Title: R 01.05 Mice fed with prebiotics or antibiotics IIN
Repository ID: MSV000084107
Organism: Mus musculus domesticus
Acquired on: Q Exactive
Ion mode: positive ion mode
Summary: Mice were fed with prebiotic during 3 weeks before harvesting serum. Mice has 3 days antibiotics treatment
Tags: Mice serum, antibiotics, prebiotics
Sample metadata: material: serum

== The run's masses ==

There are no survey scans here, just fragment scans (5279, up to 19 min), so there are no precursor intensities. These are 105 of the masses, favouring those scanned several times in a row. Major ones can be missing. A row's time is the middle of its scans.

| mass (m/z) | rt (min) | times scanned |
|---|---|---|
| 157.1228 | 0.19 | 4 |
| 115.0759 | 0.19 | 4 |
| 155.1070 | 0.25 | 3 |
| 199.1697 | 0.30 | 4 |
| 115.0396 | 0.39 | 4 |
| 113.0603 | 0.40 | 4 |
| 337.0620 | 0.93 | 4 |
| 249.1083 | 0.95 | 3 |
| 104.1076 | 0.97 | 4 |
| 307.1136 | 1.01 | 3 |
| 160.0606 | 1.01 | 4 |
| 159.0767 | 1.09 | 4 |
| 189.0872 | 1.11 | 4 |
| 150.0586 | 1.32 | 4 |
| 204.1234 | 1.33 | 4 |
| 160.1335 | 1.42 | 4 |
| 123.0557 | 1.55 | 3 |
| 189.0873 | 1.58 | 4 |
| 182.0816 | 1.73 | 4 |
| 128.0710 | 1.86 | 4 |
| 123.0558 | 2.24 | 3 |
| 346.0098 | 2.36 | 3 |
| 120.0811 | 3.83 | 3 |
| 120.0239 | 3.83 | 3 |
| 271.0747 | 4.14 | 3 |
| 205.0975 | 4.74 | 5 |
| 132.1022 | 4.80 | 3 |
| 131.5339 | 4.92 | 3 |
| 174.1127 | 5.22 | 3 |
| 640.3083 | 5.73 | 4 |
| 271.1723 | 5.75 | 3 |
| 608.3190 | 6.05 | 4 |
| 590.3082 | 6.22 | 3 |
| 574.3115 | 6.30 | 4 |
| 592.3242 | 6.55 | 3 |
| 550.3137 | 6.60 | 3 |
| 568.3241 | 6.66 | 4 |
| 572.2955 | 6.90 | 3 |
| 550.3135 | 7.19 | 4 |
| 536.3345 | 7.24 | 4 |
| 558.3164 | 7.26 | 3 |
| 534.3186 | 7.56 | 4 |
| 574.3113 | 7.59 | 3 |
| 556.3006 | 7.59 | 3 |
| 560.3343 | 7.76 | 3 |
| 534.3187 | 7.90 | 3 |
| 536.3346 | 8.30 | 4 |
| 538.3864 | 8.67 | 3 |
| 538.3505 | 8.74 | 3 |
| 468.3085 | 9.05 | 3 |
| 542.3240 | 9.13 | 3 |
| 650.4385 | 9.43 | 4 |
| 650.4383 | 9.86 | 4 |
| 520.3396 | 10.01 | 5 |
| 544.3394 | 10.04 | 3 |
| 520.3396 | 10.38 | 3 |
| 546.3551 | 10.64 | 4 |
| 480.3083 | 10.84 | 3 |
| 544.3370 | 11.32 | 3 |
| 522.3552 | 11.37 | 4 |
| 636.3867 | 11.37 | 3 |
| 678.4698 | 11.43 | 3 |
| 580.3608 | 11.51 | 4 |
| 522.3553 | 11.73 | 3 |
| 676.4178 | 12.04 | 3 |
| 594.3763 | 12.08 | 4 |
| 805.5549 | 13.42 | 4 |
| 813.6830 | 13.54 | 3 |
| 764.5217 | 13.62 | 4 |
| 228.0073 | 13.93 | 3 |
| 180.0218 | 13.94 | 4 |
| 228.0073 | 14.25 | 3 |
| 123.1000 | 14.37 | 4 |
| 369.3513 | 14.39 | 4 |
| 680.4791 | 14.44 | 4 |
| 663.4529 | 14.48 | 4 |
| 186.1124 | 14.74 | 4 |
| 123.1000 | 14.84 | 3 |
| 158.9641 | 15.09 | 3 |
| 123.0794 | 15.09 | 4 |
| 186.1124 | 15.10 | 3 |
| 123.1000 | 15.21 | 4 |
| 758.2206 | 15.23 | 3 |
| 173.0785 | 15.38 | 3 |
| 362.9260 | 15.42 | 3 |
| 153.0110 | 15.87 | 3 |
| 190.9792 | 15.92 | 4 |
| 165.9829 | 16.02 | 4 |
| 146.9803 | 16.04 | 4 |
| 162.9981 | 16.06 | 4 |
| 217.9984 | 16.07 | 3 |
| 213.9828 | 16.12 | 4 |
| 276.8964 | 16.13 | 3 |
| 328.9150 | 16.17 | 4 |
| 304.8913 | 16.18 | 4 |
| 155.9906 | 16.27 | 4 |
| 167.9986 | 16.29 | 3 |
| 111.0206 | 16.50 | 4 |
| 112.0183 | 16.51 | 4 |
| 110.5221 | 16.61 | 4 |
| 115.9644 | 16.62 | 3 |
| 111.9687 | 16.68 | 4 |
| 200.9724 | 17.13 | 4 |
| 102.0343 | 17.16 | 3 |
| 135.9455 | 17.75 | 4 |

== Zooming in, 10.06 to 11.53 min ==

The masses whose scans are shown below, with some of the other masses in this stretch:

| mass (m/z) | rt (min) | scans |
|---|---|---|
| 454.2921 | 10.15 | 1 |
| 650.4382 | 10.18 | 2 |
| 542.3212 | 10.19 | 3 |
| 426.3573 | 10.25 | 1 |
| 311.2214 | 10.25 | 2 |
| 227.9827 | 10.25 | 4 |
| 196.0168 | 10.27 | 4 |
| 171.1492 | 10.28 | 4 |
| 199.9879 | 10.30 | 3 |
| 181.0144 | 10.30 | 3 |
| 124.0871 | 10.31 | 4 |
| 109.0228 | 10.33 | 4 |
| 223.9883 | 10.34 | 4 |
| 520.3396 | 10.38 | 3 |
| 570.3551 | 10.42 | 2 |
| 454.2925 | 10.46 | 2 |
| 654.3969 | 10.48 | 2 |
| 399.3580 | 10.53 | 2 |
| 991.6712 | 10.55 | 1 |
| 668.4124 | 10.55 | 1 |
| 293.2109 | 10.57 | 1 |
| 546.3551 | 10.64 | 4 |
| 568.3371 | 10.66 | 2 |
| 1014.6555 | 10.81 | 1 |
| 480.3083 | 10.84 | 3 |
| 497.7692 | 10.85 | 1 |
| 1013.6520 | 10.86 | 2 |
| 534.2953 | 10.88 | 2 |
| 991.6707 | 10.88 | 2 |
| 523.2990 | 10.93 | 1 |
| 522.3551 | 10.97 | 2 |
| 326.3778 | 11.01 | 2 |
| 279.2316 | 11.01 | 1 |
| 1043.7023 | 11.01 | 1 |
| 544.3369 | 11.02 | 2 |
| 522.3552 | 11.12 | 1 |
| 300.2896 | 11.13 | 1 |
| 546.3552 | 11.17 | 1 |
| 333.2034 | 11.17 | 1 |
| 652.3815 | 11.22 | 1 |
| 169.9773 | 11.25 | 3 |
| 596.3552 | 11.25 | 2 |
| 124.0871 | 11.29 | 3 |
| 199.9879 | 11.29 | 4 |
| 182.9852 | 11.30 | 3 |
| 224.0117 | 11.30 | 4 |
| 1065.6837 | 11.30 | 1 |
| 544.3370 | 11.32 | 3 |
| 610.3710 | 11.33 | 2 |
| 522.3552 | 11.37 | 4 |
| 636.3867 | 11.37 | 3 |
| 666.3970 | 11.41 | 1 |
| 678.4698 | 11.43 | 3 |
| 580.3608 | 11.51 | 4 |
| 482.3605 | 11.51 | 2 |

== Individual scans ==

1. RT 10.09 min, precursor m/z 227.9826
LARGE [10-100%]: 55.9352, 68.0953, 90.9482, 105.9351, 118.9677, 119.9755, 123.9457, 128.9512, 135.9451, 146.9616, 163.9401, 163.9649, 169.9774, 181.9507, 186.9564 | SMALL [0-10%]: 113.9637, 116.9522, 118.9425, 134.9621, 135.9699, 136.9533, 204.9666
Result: Reads as inorganic or metal-containing ion.

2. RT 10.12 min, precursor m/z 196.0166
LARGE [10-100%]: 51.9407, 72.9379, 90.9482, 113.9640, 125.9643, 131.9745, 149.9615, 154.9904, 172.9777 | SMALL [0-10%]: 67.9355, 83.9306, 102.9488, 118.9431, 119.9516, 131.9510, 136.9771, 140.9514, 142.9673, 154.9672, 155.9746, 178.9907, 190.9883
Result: Reads as inorganic or metal-containing ion.

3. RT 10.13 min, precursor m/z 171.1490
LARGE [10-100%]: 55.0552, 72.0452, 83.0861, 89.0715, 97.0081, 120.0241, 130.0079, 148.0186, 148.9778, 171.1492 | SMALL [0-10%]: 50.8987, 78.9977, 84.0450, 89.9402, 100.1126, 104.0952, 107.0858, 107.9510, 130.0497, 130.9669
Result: Ion C9H19N2O+, likely [M+H]+ of C9H18N2O; structure open.
Chance of each structure for C9H18N2O [M+H]+: 3-Cyclohexyl-1,1-dimethylurea, CN(C)C(=O)NC1CCCCC1 0.43; not listed 0.57
Fragment ions: 55.0552 = C4H7+; 72.0452 = C3H6NO+ (loss of C6H13N); 83.0861 = C6H11+ (loss of C3H8N2O); 84.0450 = C4H6NO+ (loss of C5H13N); 89.0715 = C3H9N2O+ (loss of C6H10); 100.1126 = C6H14N+ (loss of C3H5NO); 171.1492 = C9H19N2O+ precursor

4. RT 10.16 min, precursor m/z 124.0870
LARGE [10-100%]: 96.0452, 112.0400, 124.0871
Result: Best ion formula, uncertain: C6H10N3+.

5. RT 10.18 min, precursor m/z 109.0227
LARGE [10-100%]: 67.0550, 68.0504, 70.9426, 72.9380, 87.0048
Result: Reads as inorganic or metal-containing ion. This scan alone may not settle the call.

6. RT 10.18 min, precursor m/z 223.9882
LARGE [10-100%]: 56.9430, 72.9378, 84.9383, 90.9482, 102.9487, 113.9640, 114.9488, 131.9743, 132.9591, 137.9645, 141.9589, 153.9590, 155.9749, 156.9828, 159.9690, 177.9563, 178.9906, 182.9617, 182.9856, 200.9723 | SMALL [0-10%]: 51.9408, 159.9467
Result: Reads as inorganic or metal-containing ion.

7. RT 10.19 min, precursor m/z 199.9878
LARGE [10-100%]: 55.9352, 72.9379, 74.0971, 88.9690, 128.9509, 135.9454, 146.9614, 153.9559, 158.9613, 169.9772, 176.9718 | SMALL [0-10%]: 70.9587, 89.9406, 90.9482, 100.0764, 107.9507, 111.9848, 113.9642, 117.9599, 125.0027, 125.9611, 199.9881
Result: Reads as inorganic or metal-containing ion.

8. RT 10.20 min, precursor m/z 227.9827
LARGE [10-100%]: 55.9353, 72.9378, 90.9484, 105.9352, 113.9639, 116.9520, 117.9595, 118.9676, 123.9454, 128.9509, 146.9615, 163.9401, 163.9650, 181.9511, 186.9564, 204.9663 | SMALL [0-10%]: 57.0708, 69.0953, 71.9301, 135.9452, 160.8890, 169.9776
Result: Reads as inorganic or metal-containing ion.

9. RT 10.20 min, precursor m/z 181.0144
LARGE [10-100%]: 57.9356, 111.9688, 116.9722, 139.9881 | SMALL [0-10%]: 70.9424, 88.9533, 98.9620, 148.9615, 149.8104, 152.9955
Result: Reads as inorganic or metal-containing ion.

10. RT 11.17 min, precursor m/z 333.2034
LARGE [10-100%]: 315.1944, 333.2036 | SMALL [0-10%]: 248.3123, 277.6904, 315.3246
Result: Best ion formula, uncertain: C18H30NaO4+.

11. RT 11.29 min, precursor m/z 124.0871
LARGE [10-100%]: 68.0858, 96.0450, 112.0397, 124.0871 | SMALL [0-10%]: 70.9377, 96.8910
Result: Best ion formula, uncertain: C6H10N3+.

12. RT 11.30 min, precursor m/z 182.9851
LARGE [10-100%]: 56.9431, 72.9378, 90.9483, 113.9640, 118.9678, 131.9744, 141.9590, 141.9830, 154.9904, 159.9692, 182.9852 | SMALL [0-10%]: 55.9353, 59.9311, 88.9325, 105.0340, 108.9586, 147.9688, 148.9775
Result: Reads as inorganic or metal-containing ion.

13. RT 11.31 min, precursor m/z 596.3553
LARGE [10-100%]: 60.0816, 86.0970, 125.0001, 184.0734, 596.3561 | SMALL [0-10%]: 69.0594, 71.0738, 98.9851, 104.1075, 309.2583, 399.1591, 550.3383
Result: Likely the lipid PC 20:1;O2 (C28H54NO10P, [M+H]+).
Fragment ions: 60.0816 = C3H10N+; 86.0970 = C5H12N+; 98.9851 = H4O4P+; 104.1075 = C5H14NO+; 125.0001 = C2H6O4P+; 184.0734 = C5H15NO4P+; 596.3561 = C28H55NO10P+ precursor

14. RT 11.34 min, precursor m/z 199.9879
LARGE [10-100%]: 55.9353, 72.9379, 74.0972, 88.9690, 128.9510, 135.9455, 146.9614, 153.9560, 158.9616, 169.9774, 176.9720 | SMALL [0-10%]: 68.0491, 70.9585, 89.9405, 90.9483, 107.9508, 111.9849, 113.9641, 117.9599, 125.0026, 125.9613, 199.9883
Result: Reads as inorganic or metal-containing ion.

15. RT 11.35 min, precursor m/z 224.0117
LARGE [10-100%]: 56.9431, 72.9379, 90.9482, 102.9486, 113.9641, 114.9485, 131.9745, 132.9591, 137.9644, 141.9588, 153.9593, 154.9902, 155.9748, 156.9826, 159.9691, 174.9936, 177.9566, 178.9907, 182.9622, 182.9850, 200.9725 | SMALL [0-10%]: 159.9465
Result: Reads as inorganic or metal-containing ion.

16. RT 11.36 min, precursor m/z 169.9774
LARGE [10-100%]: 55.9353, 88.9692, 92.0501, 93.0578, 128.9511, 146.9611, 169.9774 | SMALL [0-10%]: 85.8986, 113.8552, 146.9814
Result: Reads as inorganic or metal-containing ion.

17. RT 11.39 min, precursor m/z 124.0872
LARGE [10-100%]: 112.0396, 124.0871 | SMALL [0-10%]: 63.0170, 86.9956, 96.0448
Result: Best ion formula, uncertain: C6H10N3+.

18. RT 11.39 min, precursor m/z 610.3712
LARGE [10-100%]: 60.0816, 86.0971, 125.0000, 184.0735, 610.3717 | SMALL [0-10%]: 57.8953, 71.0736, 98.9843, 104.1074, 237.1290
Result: Tentatively the lipid PC 21:1;O2 (C29H56NO10P, [M+H]+).
Fragment ions: 60.0816 = C3H10N+; 86.0971 = C5H12N+; 104.1074 = C5H14NO+; 125.0000 = C2H6O4P+; 184.0735 = C5H15NO4P+; 610.3717 = C29H57NO10P+ precursor

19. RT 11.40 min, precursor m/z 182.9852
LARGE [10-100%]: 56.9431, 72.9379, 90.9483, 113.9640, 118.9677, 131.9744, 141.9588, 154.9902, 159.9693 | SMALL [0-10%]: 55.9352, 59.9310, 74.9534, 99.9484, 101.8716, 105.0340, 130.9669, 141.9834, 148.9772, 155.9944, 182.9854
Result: Reads as inorganic or metal-containing ion.

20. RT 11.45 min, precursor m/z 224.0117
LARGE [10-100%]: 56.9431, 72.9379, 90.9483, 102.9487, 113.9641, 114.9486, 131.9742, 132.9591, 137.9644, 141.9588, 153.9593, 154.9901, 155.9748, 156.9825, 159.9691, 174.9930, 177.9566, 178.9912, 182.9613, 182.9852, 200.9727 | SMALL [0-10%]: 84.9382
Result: Reads as inorganic or metal-containing ion.

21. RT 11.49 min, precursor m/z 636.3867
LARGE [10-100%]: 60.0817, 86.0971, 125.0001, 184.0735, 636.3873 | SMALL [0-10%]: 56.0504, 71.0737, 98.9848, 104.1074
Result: Best ion formula, uncertain: C31H59NO10P+.
Fragment ions: 60.0817 = C3H10N+; 86.0971 = C5H12N+; 98.9848 = H4O4P+; 104.1074 = C5H14NO+; 125.0001 = C2H6O4P+; 184.0735 = C5H15NO4P+; 636.3873 = C31H59NO10P+ precursor

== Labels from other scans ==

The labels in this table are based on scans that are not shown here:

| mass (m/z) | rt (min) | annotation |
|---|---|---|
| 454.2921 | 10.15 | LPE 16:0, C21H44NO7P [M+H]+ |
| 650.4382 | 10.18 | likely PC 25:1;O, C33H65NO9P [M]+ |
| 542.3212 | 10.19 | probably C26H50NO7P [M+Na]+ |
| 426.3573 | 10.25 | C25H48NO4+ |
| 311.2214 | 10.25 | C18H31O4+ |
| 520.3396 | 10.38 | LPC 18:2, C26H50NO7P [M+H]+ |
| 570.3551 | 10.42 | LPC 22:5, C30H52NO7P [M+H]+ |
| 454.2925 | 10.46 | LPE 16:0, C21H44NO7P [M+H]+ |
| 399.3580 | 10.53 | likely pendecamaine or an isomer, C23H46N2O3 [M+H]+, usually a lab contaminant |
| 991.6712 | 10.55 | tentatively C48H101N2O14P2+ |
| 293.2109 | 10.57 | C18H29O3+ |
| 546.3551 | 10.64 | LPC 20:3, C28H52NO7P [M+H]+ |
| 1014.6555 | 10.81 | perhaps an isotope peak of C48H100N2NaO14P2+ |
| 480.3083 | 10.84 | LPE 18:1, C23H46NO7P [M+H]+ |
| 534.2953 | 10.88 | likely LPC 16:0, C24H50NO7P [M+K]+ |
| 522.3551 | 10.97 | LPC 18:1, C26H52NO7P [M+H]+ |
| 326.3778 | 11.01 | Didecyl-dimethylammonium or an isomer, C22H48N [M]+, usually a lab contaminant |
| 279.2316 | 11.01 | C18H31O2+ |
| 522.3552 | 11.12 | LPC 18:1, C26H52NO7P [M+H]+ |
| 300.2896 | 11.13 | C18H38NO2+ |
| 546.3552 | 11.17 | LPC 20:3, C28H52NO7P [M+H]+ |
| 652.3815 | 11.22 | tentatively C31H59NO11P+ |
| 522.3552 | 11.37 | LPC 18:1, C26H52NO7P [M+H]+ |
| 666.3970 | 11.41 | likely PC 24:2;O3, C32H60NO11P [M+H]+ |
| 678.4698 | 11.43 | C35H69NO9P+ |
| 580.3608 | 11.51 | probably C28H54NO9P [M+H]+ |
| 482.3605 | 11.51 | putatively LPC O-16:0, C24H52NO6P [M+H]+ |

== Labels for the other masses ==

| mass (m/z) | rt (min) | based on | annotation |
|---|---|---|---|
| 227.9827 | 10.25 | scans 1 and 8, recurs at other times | probably an inorganic or metal-containing ion (perhaps background, or a peak's tail) |
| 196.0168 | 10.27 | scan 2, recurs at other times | probably an inorganic or metal-containing ion (perhaps background, or a peak's tail) |
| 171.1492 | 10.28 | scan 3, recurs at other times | probably C9H18N2O [M+H]+ (perhaps background, or a peak's tail) |
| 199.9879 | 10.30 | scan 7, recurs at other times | probably an inorganic or metal-containing ion (perhaps background, or a peak's tail) |
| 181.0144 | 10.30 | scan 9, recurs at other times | probably an inorganic or metal-containing ion (perhaps background, or a peak's tail) |
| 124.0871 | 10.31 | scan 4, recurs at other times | tentatively C6H10N3+ (perhaps background, or a peak's tail) |
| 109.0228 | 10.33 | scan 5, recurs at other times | probably an inorganic or metal-containing ion (perhaps background, or a peak's tail) |
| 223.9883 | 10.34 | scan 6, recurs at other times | probably an inorganic or metal-containing ion (perhaps background, or a peak's tail) |
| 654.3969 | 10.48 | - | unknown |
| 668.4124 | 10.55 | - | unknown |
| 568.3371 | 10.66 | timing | probably [M+Na]+ of the molecule that gives 546.3551 (LPC 20:3) |
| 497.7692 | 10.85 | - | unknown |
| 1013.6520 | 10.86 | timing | probably [2M+Na]+ of the molecule that gives 534.2953 (likely LPC 16:0) |
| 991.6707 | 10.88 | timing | probably [2M+H]+ of the molecule that gives 534.2953 (likely LPC 16:0) |
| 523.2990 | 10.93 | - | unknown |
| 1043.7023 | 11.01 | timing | probably [2M+H]+ of the molecule that gives 522.3551 (LPC 18:1) |
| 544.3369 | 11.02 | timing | probably [M+Na]+ of the molecule that gives 522.3551 (LPC 18:1) |
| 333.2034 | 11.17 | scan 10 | tentatively C18H30NaO4+ |
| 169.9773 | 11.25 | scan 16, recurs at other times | probably an inorganic or metal-containing ion (perhaps background, or a peak's tail) |
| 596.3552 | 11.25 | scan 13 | likely PC 20:1;O2, C28H54NO10P [M+H]+ |
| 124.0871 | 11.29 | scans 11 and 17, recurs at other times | tentatively C6H10N3+ (perhaps background, or a peak's tail) |
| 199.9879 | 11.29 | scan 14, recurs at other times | probably an inorganic or metal-containing ion (perhaps background, or a peak's tail) |
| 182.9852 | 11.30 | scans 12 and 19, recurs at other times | probably an inorganic or metal-containing ion (perhaps background, or a peak's tail) |
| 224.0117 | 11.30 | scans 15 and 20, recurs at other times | probably an inorganic or metal-containing ion (perhaps background, or a peak's tail) |
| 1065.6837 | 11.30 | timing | probably [2M+Na]+ of the molecule that gives 522.3552 (LPC 18:1) |
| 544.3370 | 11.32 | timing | probably [M+Na]+ of the molecule that gives 522.3552 (LPC 18:1) |
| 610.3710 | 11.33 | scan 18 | tentatively PC 21:1;O2, C29H56NO10P [M+H]+ |
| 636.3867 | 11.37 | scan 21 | tentatively C31H59NO10P+ |

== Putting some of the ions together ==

- At 10.64 min, 2 masses probably come from one molecule, LPC 20:3 (C28H52NO7P): 546.3551 [M+H]+ and 568.3371 [M+Na]+.
- At 10.88 min, 3 masses probably come from one molecule, likely LPC 16:0 (C24H50NO7P): 534.2953 [M+K]+, 991.6707 [2M+H]+ and 1013.6520 [2M+Na]+.
- At 10.97 min, 3 masses probably come from one molecule, LPC 18:1 (C26H52NO7P): 522.3551 [M+H]+, 544.3369 [M+Na]+ and 1043.7023 [2M+H]+.
- At 11.37 min, 3 masses probably come from one molecule, LPC 18:1 (C26H52NO7P): 522.3552 [M+H]+, 544.3370 [M+Na]+ and 1065.6837 [2M+Na]+.